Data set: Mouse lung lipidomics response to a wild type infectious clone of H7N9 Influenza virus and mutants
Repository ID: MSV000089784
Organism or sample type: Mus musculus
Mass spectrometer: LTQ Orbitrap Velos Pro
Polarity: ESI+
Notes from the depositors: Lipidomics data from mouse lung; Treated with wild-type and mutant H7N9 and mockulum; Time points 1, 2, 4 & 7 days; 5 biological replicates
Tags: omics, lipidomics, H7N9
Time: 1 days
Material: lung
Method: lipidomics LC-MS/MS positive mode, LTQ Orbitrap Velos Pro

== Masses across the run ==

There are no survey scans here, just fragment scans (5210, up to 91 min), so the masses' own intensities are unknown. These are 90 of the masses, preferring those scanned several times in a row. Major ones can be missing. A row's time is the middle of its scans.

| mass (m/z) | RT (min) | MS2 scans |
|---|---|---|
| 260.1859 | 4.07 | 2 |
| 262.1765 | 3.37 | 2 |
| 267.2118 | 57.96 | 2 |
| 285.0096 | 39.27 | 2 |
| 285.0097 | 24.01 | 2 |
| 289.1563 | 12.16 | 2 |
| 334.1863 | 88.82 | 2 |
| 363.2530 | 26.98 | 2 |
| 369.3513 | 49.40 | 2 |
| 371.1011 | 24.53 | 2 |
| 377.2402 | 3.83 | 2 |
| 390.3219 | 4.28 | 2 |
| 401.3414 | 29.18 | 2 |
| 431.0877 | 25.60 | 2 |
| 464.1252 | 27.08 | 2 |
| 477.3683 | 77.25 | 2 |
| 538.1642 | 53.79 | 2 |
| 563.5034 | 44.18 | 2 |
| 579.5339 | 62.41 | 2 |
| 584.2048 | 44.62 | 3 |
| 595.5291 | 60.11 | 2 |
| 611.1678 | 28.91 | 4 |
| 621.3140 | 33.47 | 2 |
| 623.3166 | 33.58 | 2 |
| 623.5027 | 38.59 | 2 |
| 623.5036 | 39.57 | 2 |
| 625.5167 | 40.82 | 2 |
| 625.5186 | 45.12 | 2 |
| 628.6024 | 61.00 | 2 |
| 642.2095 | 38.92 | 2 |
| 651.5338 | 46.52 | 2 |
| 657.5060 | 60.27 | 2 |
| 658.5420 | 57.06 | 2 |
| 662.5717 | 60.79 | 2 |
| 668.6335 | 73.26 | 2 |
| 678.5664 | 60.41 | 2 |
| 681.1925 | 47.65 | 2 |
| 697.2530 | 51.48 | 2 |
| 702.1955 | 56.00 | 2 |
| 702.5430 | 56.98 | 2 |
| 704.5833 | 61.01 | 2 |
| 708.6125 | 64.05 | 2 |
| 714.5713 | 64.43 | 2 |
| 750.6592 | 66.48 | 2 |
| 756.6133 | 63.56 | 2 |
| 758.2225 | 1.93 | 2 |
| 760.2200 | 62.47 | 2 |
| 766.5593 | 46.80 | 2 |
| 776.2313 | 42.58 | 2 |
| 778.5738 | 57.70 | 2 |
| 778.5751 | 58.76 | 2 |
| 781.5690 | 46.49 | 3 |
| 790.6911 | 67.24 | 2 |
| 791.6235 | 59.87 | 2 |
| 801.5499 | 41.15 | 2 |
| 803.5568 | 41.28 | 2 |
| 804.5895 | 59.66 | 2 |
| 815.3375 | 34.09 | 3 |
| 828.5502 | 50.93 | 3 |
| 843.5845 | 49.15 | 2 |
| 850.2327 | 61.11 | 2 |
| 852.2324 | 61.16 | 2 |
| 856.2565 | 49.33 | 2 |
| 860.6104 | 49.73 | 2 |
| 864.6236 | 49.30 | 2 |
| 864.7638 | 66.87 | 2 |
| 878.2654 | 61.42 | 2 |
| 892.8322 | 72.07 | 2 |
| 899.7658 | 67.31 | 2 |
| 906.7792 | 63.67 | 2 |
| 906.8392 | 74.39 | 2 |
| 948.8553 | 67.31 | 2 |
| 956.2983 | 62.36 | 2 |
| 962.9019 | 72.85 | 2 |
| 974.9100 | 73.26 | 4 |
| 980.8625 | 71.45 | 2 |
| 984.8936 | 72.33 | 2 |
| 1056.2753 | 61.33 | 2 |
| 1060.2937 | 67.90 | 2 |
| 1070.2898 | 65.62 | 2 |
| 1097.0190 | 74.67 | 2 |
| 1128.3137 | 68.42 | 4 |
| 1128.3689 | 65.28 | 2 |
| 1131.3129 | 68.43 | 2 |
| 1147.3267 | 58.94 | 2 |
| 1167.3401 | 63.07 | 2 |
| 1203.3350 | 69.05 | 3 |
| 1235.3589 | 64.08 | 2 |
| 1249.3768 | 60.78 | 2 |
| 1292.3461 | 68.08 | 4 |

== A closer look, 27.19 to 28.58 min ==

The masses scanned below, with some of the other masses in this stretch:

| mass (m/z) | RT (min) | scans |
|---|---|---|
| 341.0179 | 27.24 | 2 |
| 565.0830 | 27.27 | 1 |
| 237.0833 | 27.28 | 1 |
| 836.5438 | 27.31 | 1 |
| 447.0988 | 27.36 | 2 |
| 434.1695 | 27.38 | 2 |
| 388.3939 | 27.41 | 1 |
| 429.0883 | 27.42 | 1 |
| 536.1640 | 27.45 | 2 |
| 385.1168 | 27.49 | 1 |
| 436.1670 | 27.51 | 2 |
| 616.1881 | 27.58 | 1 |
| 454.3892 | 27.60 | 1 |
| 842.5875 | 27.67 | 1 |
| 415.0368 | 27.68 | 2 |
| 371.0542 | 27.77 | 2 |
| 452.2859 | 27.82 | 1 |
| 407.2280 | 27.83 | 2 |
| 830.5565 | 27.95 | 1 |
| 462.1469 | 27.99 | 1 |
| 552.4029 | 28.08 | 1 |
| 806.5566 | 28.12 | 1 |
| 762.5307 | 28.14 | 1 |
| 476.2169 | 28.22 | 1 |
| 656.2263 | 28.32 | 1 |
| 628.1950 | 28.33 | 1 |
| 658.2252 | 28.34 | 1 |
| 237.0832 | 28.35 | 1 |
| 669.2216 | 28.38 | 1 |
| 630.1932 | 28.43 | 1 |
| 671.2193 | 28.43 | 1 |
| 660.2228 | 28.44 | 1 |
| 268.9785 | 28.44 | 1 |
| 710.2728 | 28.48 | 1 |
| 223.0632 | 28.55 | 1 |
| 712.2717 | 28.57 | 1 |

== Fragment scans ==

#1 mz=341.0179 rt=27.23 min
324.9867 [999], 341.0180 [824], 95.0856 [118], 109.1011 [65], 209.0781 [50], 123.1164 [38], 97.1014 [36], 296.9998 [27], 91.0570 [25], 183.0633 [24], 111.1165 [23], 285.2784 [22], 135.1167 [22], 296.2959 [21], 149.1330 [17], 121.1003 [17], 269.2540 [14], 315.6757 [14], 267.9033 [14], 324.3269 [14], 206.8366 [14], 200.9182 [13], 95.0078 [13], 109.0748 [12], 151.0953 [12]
By mass alone: 109.1011 C8H13+, 95.0856 C7H11+. Formula candidates: C10H15O9P2+, score 0.33. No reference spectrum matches.

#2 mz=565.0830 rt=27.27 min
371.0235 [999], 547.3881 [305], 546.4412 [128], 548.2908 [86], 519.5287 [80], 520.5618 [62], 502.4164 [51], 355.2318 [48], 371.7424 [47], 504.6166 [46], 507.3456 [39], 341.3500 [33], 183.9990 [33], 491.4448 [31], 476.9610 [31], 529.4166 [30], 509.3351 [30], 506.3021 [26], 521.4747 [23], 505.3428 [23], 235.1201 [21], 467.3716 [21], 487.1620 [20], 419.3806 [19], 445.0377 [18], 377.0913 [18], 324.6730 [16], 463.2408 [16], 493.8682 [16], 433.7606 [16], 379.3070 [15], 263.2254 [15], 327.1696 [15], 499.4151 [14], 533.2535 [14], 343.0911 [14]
Tentative composition C16H27N2O16P2+. This scan alone may not settle the call.

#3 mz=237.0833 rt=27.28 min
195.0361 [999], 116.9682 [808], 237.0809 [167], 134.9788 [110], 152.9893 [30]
Likely inorganic or metal-containing ion.

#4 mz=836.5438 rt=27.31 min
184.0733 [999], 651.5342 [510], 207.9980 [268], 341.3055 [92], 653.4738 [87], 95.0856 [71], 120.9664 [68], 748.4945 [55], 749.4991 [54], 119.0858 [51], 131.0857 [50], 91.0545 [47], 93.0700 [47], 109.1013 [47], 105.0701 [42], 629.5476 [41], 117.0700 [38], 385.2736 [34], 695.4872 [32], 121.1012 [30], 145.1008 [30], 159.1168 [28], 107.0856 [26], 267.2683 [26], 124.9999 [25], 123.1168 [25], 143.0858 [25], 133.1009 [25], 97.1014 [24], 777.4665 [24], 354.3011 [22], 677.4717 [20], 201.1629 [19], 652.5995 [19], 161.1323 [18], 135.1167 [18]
Assigned product ions: 748.4945 C42H71NO8P+, 653.4738 C34H70O9P+, 341.3055 C21H41O3+, 131.0857 C10H11+, 119.0858 C9H11+, 95.0856 C7H11+. PS 40:6, C46H78NO10P, [M+H]+; phosphatidylserine by its class-specific fragments.

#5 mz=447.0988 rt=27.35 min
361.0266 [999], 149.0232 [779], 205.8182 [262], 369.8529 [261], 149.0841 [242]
Formula candidates: C15H19N4O12+, score 0.10. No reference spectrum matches.

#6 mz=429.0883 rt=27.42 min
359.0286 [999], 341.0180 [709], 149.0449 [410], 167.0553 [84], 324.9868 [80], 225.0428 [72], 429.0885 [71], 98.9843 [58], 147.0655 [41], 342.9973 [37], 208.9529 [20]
Likely siloxane background ion.

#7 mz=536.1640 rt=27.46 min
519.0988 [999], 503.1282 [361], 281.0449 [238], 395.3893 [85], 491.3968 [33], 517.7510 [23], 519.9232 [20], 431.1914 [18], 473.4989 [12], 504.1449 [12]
Likely siloxane background ion. This scan alone may not settle the call.

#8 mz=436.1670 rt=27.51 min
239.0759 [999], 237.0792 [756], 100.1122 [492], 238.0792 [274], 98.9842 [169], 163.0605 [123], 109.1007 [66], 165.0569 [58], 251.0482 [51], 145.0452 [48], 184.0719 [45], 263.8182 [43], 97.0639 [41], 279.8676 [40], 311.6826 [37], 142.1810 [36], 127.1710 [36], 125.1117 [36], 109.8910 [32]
By mass alone: 109.1007 C8H13+, 100.1122 C6H14N+. Formula: undetermined. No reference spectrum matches.

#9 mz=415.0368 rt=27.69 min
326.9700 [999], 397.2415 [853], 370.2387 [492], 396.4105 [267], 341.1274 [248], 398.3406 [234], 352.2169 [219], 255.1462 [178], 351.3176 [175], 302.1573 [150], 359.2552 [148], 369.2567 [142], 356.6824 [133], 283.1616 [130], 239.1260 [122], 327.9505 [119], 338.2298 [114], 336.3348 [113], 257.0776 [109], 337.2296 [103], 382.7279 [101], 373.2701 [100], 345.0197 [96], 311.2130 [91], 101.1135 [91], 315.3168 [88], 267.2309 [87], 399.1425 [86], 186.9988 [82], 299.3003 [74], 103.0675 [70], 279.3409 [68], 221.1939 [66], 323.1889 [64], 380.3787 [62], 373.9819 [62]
Likely inorganic or metal-containing ion. This scan alone may not settle the call.

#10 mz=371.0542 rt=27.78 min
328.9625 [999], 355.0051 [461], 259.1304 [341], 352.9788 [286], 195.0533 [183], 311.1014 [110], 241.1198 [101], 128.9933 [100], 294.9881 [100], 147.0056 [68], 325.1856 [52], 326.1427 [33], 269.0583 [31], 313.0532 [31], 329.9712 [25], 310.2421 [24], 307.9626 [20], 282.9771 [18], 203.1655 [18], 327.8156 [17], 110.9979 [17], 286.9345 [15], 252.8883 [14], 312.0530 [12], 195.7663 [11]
Likely metal adduct ion. This scan alone may not settle the call.

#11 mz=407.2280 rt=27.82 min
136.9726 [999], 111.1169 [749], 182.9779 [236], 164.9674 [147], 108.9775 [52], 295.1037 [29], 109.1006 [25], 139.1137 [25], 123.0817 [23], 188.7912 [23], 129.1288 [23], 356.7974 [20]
Fragments: 182.9779 C4H7O4S2+, 136.9726 C3H5O2S2+, 111.1169 C8H15+. Likely formula C20H38O4S2 ([M+H]+, ion C20H39O4S2+).
Candidates for C20H38O4S2 [M+H]+, with the chance of each: CCCCC(CC)COC(=O)CSSCC(=O)OCC(CC)CCCC: 0.14; CC(C)CCCCCOC(=O)CSSCC(=O)OCCCCCC(C)C: 0.12; octyl 2-[(2-octoxy-2-oxoethyl)disulfanyl]acetate, CCCCCCCCOC(=O)CSSCC(=O)OCCCCCCCC: 0.06; other: 0.68

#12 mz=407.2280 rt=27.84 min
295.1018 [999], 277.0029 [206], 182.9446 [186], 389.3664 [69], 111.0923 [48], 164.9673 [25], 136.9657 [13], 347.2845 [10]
Ion formula C20H39O4S2+; adduct and structure open. This scan alone may not settle the call.

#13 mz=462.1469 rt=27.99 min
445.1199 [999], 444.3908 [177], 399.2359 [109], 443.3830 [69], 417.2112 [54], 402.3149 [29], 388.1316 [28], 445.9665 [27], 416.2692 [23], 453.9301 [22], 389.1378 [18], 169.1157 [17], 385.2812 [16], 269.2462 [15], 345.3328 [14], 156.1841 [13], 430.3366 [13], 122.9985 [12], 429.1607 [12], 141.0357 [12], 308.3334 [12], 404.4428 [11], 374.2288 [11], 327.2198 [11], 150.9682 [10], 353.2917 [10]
Likely siloxane background ion. This scan alone may not settle the call.

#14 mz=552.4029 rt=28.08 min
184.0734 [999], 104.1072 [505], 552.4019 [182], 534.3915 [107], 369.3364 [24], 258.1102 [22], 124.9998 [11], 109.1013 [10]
Assigned ions: 534.3915 C28H57NO6P+, 184.0734 C5H15NO4P+, 104.1072 C5H14NO+. Fragments are those of a lysophosphatidylcholine. Mass fits LPC 20:0, C28H58NO7P, as [M+H]+. Branching and the place of the chain on the backbone are not determined.

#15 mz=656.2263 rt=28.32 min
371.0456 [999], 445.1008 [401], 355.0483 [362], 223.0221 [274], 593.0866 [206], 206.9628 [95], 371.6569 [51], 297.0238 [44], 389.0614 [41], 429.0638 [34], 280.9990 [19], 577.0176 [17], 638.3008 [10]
Likely siloxane background ion. This scan alone may not settle the call.

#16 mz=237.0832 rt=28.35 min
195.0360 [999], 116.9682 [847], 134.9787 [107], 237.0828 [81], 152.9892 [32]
Likely inorganic or metal-containing ion.

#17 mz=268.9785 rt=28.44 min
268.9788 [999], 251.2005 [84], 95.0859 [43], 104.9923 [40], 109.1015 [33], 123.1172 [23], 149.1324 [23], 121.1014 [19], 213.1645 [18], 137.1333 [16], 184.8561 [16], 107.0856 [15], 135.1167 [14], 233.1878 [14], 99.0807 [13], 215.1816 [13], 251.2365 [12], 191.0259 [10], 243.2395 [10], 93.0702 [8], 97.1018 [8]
Formula: undetermined. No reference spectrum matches.

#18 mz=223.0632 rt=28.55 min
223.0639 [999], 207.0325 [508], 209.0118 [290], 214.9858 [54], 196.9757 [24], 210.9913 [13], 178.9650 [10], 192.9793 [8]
Likely siloxane background ion.

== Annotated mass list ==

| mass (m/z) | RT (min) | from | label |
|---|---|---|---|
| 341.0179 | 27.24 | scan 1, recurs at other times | unassigned (perhaps background, or a peak's tail) |
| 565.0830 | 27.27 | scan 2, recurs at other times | tentatively C16H27N2O16P2+ (perhaps background, or a peak's tail) |
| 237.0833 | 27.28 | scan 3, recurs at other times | probably an inorganic or metal-containing ion (perhaps background, or a peak's tail) |
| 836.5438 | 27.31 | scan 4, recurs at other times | PS 40:6, C46H78NO10P [M+H]+ (perhaps background, or a peak's tail) |
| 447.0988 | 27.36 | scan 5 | unassigned |
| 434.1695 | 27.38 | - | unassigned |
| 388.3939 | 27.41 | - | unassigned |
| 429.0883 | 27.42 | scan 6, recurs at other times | probably a siloxane background ion (perhaps background, or a peak's tail) |
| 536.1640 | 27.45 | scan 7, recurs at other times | probably a siloxane background ion (perhaps background, or a peak's tail) |
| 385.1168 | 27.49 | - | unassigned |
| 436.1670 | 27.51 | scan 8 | unassigned |
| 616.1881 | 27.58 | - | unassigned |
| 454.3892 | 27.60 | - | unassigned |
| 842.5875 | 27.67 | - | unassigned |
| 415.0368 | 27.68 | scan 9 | probably an inorganic or metal-containing ion |
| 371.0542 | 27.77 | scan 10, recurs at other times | probably a metal adduct ion (perhaps background, or a peak's tail) |
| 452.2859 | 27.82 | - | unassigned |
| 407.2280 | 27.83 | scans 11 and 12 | probably C20H38O4S2 [M+H]+ |
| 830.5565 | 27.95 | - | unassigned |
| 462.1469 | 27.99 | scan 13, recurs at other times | probably a siloxane background ion (perhaps background, or a peak's tail) |
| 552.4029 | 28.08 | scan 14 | LPC 20:0, C28H58NO7P [M+H]+ |
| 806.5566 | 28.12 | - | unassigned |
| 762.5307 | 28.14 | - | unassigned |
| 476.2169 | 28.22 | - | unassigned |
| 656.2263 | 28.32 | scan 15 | probably a siloxane background ion |
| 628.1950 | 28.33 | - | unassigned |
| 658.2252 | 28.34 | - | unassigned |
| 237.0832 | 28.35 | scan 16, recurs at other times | probably an inorganic or metal-containing ion (perhaps background, or a peak's tail) |
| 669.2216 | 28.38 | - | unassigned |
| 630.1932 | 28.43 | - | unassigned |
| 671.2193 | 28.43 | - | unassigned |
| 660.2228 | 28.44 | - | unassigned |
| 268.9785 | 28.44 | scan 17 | unassigned |
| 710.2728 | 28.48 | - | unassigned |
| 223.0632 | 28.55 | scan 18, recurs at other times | probably a siloxane background ion (perhaps background, or a peak's tail) |
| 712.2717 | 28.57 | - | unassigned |